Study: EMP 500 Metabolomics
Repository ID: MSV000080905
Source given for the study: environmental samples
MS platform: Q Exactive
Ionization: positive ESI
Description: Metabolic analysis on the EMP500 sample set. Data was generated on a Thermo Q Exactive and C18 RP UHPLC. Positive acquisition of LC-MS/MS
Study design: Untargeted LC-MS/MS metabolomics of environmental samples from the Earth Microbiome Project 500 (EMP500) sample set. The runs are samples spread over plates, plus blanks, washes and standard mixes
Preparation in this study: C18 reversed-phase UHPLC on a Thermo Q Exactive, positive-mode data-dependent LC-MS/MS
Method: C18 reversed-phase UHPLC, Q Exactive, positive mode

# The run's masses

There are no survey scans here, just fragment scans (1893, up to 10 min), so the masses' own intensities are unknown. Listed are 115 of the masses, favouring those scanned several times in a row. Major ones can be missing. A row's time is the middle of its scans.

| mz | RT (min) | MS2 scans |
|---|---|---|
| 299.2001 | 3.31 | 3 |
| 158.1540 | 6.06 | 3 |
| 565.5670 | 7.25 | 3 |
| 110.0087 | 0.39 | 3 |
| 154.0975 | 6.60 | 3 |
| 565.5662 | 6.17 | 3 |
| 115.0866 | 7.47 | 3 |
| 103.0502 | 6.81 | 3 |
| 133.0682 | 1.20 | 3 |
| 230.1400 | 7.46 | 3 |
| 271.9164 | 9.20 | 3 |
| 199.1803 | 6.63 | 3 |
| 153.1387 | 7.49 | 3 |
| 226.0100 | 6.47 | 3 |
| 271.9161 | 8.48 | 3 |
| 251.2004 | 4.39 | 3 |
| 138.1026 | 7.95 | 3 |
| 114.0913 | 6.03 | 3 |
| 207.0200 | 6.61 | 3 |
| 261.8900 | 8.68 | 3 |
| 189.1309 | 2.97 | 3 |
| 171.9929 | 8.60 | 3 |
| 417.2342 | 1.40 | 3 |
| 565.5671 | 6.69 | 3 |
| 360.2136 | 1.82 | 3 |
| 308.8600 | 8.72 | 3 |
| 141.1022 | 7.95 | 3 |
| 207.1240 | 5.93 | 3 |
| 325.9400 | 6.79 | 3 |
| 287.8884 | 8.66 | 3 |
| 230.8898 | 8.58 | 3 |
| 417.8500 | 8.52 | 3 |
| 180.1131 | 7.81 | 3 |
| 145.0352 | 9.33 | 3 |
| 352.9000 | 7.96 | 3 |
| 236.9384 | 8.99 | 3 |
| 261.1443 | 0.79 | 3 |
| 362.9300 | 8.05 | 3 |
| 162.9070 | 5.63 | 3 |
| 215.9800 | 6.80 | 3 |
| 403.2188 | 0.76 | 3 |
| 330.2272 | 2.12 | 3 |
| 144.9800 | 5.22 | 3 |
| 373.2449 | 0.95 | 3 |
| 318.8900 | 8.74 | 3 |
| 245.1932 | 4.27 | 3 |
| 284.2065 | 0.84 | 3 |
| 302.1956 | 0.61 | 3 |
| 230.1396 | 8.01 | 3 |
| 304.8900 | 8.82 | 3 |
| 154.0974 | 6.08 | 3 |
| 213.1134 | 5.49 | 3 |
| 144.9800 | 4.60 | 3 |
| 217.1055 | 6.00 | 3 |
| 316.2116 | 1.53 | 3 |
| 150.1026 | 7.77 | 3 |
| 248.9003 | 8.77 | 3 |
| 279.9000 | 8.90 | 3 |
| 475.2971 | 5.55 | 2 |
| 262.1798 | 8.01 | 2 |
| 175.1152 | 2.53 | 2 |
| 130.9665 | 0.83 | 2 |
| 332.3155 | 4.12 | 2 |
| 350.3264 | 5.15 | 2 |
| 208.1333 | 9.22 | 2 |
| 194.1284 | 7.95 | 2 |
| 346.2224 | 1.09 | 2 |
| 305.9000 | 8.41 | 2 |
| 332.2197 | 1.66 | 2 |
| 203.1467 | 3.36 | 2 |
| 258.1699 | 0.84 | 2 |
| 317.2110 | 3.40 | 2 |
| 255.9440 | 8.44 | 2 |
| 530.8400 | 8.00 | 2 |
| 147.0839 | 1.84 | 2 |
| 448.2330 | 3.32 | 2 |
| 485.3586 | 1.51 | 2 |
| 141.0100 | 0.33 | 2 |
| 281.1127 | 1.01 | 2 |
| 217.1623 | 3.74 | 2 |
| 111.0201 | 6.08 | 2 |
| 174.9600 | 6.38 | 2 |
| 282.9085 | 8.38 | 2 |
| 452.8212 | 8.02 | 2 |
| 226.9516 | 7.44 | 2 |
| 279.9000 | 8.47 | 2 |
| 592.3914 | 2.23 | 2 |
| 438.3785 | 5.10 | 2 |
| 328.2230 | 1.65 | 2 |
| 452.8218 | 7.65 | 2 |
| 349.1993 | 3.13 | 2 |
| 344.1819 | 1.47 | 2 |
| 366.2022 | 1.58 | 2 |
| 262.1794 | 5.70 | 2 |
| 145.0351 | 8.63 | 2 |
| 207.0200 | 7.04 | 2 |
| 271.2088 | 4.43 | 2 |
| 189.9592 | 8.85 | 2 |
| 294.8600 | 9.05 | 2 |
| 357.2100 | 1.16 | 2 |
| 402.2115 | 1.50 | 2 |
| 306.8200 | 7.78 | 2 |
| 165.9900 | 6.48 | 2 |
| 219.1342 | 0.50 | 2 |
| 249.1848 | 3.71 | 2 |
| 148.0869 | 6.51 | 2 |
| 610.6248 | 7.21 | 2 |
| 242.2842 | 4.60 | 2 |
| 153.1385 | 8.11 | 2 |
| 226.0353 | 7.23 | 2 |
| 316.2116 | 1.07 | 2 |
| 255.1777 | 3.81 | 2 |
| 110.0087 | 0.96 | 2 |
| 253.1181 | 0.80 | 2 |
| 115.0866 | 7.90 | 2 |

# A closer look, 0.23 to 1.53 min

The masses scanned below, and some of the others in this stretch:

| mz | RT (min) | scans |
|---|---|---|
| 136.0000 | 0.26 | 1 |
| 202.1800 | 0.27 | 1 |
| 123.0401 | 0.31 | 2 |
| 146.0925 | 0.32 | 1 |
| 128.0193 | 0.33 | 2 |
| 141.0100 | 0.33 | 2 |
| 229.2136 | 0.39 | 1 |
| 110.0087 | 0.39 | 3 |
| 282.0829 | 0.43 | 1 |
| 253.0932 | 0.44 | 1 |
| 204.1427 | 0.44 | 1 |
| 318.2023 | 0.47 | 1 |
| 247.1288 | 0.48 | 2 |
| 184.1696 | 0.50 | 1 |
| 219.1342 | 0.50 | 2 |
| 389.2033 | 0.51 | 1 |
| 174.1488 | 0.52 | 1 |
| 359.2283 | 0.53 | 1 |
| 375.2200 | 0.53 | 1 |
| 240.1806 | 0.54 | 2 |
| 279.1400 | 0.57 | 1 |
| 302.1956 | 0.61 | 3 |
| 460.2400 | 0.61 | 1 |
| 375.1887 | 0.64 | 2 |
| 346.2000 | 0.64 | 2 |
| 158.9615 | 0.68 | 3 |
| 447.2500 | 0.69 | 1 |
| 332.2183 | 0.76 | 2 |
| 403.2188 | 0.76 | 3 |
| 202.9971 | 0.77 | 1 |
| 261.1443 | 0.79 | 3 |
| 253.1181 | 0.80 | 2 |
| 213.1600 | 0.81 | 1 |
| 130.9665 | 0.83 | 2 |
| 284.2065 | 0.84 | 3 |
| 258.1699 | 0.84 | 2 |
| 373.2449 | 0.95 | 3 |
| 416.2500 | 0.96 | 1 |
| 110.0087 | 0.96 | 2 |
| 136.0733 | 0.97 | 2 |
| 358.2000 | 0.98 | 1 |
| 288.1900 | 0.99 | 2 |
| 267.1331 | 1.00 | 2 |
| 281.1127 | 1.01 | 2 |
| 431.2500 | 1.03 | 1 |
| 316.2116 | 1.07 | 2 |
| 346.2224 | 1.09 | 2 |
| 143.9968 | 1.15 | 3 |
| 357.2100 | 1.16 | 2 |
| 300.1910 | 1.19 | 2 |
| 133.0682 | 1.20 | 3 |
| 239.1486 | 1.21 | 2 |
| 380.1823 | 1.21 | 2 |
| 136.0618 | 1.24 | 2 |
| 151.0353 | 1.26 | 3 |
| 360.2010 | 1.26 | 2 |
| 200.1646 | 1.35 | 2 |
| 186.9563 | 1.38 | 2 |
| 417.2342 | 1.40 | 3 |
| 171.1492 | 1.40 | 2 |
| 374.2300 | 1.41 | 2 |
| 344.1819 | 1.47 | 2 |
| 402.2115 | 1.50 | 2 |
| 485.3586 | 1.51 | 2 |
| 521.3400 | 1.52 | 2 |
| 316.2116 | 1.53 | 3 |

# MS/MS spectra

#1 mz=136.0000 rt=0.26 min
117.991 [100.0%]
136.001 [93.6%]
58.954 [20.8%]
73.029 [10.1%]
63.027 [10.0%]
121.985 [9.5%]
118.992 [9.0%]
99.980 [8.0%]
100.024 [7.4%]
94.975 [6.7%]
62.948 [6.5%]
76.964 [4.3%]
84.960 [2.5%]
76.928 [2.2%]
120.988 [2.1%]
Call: The ion is C4H3NNaO3+. May be an in-source fragment.
Fragment ions: 136.001 = precursor | 121.985 = C3HNNaO3+ (loss of CH2) | 117.991 = C4HNNaO2+ (loss of H2O) | 94.975 = C2NaO3+ (loss of C2H3N)

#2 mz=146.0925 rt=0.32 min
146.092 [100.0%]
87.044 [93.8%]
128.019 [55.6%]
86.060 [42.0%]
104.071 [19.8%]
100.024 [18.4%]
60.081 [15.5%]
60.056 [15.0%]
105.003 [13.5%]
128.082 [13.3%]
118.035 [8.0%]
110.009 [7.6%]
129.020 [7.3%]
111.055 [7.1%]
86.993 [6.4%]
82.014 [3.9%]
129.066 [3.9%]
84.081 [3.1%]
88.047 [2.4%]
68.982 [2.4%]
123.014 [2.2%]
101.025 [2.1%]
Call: C5H12N3O2+; most likely C5H11N3O2 as [M+H]+. No structure assigned.
Candidates for C5H11N3O2 [M+H]+, with the chance of each: 0.42 4-guanidinobutanoic acid, NC(N)=NCCCC(=O)O | 0.18 4-(hydrazinylmethylideneamino)butanoic acid, NN=CNCCCC(=O)O | 0.40 not listed
Fragment ions: 146.092 = precursor | 129.066 = C5H9N2O2+ (loss of NH3) | 128.082 = C5H10N3O+ (loss of H2O) | 111.055 = C5H7N2O+ (loss of H2O + NH3) | 104.071 = C4H10NO2+ (loss of CH2N2) | 87.044 = C4H7O2+ (loss of CH5N3) | 86.060 = C4H8NO+ (loss of CH4N2O) | 60.081 = C3H10N+ (loss of C2H2N2O2)

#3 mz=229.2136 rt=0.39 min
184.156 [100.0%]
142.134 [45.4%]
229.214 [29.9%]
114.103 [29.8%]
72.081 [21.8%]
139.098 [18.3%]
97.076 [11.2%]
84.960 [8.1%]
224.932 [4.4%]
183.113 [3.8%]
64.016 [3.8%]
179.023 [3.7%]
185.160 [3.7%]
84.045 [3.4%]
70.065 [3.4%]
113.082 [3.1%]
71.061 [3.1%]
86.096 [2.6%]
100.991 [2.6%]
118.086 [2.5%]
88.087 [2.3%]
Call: Precursor loses C2H7N to 184.156.

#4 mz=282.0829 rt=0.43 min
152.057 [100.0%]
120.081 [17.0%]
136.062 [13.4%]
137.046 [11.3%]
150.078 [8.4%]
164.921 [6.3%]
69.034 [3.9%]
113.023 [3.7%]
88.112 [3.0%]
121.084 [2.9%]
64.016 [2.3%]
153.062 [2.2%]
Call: C10H12N5O5+; most likely C10H11N5O5 as [M+H]+. No structure assigned. This scan alone may not settle the call.
Fragment ions: 152.057 = C5H6N5O+ | 150.078 = C6H8N5+ | 137.046 = C5H5N4O+ | 136.062 = C5H6N5+ | 120.081 = C8H10N+

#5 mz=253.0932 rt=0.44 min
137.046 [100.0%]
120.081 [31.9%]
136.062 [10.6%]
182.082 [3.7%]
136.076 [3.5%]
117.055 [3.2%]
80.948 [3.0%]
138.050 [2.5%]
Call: [M+H]+ of C10H12N4O4, probably Deoxyinosine, O=c1[nH]cnc2c1ncn2C1CC(O)C(CO)O1. Class: Purine nucleosides.
Candidates for C10H12N4O4 [M+H]+, with the chance of each: 0.75 Deoxyinosine, O=c1[nH]cnc2c1ncn2C1CC(O)C(CO)O1 | 0.25 not listed
Fragment ions: 137.046 = C5H5N4O+ | 120.081 = C8H10N+

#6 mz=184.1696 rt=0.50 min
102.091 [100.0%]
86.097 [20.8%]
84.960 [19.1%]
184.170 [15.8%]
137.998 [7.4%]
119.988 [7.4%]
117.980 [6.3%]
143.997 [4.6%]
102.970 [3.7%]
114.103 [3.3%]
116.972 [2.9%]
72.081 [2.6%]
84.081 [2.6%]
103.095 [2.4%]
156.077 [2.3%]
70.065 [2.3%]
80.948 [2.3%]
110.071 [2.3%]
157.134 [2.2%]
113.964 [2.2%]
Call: C11H22NO+; most likely C11H21NO as [M+H]+. No structure assigned.
Fragment ions: 184.170 = precursor | 102.091 = C5H12NO+ (loss of C6H10) | 86.097 = C5H12N+ (loss of C6H10O)

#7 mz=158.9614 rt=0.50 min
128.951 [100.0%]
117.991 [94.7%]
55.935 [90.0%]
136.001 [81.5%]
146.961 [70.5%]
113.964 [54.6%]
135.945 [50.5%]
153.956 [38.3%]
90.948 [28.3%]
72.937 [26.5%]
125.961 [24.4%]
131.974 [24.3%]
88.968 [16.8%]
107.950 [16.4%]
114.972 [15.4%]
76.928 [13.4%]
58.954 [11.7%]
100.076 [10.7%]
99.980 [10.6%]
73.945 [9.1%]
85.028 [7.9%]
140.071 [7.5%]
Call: Likely salt cluster ion.

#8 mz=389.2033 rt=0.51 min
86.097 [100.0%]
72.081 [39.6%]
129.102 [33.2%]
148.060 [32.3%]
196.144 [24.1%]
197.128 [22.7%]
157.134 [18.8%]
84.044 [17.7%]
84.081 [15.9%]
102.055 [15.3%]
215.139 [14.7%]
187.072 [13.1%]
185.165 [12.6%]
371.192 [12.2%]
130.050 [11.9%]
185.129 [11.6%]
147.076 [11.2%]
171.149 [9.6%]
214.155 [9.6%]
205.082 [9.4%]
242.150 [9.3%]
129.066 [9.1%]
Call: Tentative formulas, best first: C16H29N4O7+ 0.43. Precursor loses H2O to 371.192. By mass alone: 157.134 C8H17N2O+, 147.076 C5H11N2O3+, 130.050 C5H8NO3+, 129.066 C5H9N2O2+, 102.055 C4H8NO2+, 86.097 C5H12N+, 84.081 C5H10N+, 84.044 C4H6NO+, 72.081 C4H10N+.

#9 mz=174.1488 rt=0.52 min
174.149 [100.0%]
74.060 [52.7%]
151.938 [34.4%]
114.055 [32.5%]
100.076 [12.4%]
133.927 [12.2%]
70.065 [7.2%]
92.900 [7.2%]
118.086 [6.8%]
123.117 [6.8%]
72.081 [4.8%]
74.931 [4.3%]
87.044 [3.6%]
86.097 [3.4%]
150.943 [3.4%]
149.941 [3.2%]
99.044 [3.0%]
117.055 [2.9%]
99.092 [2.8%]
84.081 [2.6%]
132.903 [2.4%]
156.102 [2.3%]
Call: Tentatively CC1(C)CC(O)CC(C)(C)N1O (C9H19NO2, [M+H]+).

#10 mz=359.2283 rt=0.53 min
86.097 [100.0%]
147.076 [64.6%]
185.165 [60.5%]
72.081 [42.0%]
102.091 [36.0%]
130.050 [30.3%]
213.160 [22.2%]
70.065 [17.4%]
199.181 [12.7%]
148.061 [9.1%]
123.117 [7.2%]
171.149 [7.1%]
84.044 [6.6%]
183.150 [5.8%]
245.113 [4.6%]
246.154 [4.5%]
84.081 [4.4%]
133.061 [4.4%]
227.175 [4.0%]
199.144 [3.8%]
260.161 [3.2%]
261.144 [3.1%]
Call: C16H31N4O5+; most likely C16H30N4O5 as [M+H]+. No structure assigned. Class: Polypeptides.
Candidates for C16H30N4O5 [M+H]+, with the chance of each: 0.21 Val-Leu-Gln, CC(C)CC(NC(=O)C(N)C(C)C)C(=O)NC(CCC(N)=O)C(=O)O | 0.12 Val-Ile-Gln, CCC(C)C(NC(=O)C(N)C(C)C)C(=O)NC(CCC(N)=O)C(=O)O | 0.67 not listed
Fragment ions: 245.113 = C10H17N2O5+ | 213.160 = C11H21N2O2+ | 199.181 = C11H23N2O+ | 185.165 = C10H21N2O+ | 183.150 = C10H19N2O+ | 171.149 = C9H19N2O+ | 148.061 = C5H10NO4+ | 147.076 = C5H11N2O3+ | 133.061 = C4H9N2O3+ | 130.050 = C5H8NO3+ | 123.117 = C9H15+ | 102.091 = C5H12NO+ | 86.097 = C5H12N+ | 84.081 = C5H10N+ | 84.044 = C4H6NO+ | 72.081 = C4H10N+ | 70.065 = C4H8N+

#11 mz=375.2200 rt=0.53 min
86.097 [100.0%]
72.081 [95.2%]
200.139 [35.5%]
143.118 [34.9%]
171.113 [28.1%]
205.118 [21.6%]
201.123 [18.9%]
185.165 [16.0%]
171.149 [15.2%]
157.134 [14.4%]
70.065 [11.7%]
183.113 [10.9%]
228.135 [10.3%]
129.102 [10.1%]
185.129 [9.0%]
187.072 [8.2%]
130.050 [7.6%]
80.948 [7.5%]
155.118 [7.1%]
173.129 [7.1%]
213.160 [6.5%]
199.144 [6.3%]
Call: By mass alone: 130.050 C5H8NO3+, 86.097 C5H12N+, 72.081 C4H10N+, 70.065 C4H8N+.

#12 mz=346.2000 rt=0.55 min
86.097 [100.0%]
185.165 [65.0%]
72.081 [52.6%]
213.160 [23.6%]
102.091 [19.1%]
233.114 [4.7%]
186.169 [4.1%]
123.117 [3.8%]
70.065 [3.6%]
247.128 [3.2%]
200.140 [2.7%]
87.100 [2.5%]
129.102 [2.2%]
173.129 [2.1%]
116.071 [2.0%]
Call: By mass alone: 86.097 C5H12N+, 72.081 C4H10N+.

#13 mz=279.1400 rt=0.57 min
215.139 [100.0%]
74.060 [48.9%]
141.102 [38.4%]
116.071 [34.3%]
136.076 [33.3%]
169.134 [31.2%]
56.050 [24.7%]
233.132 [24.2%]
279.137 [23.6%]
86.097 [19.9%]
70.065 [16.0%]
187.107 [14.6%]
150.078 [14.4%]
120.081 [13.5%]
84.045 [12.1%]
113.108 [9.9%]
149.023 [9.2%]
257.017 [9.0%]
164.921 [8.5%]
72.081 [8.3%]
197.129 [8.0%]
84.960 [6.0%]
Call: By mass alone: 74.060 C3H8NO+, 72.081 C4H10N+, 70.065 C4H8N+, 56.050 C3H6N+.

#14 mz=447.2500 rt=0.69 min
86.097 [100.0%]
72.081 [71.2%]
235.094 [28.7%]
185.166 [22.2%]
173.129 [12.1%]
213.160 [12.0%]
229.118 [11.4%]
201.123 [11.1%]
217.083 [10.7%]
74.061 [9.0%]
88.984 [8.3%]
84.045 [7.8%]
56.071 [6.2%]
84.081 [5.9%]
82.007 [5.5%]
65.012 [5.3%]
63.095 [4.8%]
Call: By mass alone: 86.097 C5H12N+, 84.081 C5H10N+, 84.045 C4H6NO+, 74.061 C3H8NO+, 72.081 C4H10N+.

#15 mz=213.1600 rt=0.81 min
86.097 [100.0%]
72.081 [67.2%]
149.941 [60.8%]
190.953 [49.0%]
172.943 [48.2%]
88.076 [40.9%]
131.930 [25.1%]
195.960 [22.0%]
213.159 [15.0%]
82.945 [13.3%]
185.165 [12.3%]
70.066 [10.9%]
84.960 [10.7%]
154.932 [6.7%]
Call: The ion is C11H21N2O2+. Class: Carboxylic acids and derivatives.
Fragment ions: 213.159 = precursor | 185.165 = C10H21N2O+ (loss of CO) | 88.076 = C4H10NO+ | 86.097 = C5H12N+ | 72.081 = C4H10N+ | 70.066 = C4H8N+

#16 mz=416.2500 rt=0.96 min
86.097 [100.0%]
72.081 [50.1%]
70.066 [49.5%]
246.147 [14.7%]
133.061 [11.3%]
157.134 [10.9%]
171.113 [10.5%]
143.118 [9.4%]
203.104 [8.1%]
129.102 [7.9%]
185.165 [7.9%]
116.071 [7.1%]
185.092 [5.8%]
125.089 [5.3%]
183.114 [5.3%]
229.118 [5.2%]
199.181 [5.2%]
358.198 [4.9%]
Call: C18H34N5O6+; most likely C18H33N5O6 as [M+H]+. No structure assigned. Class: Polypeptides.
Fragment ions: 358.198 = C16H28N3O6+ (loss of C2H6N2) | 229.118 = C10H17N2O4+ | 203.104 = C8H15N2O4+ | 199.181 = C11H23N2O+ | 185.165 = C10H21N2O+ | 185.092 = C8H13N2O3+ | 171.113 = C8H15N2O2+ | 157.134 = C8H17N2O+ | 143.118 = C7H15N2O+ | 133.061 = C4H9N2O3+ | 129.102 = C6H13N2O+ | 116.071 = C5H10NO2+ | 86.097 = C5H12N+ | 72.081 = C4H10N+ | 70.066 = C4H8N+

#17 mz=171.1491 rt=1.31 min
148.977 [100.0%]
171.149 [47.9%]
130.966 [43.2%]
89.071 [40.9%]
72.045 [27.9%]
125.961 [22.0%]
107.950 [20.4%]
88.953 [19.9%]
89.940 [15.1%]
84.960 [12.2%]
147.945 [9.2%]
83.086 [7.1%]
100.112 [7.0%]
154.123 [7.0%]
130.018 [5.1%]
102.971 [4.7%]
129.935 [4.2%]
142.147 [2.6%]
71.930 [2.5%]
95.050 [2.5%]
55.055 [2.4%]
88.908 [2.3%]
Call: Best ion formula, uncertain: C9H19N2O+. Much of the strong signal is not assigned to this ion.

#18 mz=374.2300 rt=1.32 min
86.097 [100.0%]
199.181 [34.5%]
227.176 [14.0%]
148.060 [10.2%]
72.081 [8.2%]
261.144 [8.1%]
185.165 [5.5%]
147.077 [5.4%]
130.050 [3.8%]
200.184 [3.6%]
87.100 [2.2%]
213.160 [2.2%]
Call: Tentatively Ile-Ile-Glu, CCC(C)C(N)C(=O)NC(C(=O)NC(CCC(=O)O)C(=O)O)C(C)CC or a related isomer (C17H31N3O6, [M+H]+).
Candidates for C17H31N3O6 [M+H]+, with the chance of each: 0.16 Ile-Ile-Glu, CCC(C)C(N)C(=O)NC(C(=O)NC(CCC(=O)O)C(=O)O)C(C)CC | 0.10 Leu-Leu-Glu, CC(C)CC(N)C(=O)NC(CC(C)C)C(=O)NC(CCC(=O)O)C(=O)O | 0.07 Ile-Leu-Glu, CCC(C)C(N)C(=O)NC(CC(C)C)C(=O)NC(CCC(=O)O)C(=O)O | 0.05 Leu-Ile-Glu, CCC(C)C(NC(=O)C(N)CC(C)C)C(=O)NC(CCC(=O)O)C(=O)O | 0.62 not listed
Fragment ions: 261.144 = C11H21N2O5+ | 227.176 = C12H23N2O2+ | 199.181 = C11H23N2O+ | 185.165 = C10H21N2O+ | 148.060 = C5H10NO4+ | 147.077 = C5H11N2O3+ | 86.097 = C5H12N+ | 72.081 = C4H10N+

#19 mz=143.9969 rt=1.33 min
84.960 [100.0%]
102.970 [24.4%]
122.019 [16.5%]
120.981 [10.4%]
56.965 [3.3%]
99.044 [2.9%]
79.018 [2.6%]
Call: Likely inorganic or metal-containing ion.

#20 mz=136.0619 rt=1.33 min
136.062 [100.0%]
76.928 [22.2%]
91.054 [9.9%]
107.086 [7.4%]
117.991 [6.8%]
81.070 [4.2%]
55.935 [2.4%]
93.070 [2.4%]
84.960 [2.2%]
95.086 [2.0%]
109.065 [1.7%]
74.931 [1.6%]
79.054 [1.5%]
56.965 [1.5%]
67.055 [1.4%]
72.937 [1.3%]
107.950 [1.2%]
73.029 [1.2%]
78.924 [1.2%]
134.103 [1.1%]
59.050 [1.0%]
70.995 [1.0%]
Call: Best ion formula, uncertain: C5H6N5+. This scan alone may not settle the call.

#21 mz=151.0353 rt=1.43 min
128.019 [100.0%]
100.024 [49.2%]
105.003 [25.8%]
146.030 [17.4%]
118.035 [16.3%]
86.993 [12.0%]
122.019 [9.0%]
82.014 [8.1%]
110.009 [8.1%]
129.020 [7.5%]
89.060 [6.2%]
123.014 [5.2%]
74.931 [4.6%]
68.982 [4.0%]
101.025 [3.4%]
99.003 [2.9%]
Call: Reads as magnesium adduct ion (MgC5H7N2O2+).

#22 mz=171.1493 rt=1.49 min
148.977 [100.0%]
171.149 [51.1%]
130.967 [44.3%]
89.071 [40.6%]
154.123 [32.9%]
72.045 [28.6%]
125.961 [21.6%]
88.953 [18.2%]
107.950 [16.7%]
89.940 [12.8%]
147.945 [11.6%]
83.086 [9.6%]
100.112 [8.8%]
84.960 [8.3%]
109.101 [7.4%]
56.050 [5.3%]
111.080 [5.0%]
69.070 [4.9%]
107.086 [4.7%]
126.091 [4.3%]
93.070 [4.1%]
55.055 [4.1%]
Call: Best ion formula, uncertain: C9H19N2O+. Much of the strong signal is not assigned to this ion.

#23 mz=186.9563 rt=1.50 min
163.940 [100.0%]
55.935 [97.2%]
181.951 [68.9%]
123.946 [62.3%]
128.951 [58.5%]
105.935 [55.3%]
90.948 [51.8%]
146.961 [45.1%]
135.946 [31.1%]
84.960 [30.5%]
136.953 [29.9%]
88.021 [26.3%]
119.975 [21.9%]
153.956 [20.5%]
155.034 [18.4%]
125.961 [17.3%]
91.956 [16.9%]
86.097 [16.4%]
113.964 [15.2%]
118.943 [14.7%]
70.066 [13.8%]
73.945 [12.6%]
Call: Likely inorganic or metal-containing ion.

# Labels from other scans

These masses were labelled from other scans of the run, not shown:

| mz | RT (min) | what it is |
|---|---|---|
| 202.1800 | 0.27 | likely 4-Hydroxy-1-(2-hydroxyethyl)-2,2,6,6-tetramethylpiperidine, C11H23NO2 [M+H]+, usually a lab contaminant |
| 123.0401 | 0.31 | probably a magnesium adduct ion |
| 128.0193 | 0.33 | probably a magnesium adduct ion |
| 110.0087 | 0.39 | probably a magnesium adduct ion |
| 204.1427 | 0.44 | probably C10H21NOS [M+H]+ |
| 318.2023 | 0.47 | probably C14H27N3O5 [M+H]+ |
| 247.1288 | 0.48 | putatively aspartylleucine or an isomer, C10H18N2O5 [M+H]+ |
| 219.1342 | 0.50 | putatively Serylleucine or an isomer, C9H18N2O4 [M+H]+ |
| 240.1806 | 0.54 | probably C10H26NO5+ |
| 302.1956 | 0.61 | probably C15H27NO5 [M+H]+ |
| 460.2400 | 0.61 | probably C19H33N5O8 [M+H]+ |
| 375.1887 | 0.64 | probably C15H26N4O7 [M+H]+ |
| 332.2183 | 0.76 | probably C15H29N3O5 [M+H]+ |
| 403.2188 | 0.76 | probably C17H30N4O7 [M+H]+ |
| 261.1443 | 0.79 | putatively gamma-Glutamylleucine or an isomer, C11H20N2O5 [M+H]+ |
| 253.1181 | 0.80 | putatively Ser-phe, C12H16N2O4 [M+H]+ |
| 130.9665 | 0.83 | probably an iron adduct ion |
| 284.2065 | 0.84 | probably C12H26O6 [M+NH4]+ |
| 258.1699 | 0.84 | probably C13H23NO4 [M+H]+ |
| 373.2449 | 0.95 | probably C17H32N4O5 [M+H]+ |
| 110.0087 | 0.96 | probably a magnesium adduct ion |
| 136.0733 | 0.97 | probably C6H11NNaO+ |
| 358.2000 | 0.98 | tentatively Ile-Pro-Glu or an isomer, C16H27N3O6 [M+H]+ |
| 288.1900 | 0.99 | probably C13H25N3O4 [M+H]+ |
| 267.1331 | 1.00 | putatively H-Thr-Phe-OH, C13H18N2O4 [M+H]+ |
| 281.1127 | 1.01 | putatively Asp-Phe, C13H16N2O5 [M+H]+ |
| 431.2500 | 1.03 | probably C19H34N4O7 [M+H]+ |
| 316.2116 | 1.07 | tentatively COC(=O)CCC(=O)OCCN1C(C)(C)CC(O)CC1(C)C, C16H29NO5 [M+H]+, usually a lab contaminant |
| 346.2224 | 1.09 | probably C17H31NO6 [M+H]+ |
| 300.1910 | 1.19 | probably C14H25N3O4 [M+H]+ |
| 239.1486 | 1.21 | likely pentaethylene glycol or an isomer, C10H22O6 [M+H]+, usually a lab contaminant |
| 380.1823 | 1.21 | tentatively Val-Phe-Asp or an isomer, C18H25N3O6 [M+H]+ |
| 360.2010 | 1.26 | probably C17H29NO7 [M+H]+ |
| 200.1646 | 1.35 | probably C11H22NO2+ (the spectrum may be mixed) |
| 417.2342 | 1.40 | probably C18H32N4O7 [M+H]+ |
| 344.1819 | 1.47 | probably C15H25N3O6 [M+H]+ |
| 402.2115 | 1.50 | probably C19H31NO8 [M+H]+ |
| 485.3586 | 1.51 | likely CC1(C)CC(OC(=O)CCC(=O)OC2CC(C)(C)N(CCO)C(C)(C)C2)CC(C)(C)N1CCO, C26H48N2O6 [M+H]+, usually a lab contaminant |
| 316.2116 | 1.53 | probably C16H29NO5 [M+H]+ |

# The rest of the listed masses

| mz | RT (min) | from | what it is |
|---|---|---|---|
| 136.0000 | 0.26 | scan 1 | probably C4H3NNaO3+ |
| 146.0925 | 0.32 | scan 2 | probably C5H11N3O2 [M+H]+ |
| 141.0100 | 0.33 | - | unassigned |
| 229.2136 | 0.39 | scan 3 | unassigned |
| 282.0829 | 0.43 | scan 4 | probably C10H11N5O5 [M+H]+ |
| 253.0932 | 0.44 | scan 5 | likely Deoxyinosine, C10H12N4O4 [M+H]+ |
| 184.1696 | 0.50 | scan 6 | probably C11H21NO [M+H]+ |
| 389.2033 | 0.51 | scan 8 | unassigned |
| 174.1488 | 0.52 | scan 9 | tentatively CC1(C)CC(O)CC(C)(C)N1O, C9H19NO2 [M+H]+ |
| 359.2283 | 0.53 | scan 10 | probably C16H30N4O5 [M+H]+ |
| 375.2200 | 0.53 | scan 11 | unassigned |
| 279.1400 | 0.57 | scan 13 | unassigned |
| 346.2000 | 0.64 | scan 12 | unassigned |
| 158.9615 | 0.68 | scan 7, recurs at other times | probably a salt cluster ion (perhaps background, or a peak's tail) |
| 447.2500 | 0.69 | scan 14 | unassigned |
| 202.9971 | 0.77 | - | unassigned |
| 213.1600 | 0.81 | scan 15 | C11H21N2O2+ |
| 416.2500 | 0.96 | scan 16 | probably C18H33N5O6 [M+H]+ |
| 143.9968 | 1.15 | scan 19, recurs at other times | probably an inorganic or metal-containing ion (perhaps background, or a peak's tail) |
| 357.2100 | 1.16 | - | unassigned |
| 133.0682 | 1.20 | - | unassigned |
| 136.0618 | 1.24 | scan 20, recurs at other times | tentatively C5H6N5+ (perhaps background, or a peak's tail) |
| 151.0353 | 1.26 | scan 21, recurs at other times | probably a magnesium adduct ion (perhaps background, or a peak's tail) |
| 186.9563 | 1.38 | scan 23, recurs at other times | probably an inorganic or metal-containing ion (perhaps background, or a peak's tail) |
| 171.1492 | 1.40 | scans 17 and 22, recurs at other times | tentatively C9H19N2O+ (the spectrum may be mixed) (perhaps background, or a peak's tail) |
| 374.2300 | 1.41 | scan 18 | tentatively Ile-Ile-Glu or an isomer, C17H31N3O6 [M+H]+ |
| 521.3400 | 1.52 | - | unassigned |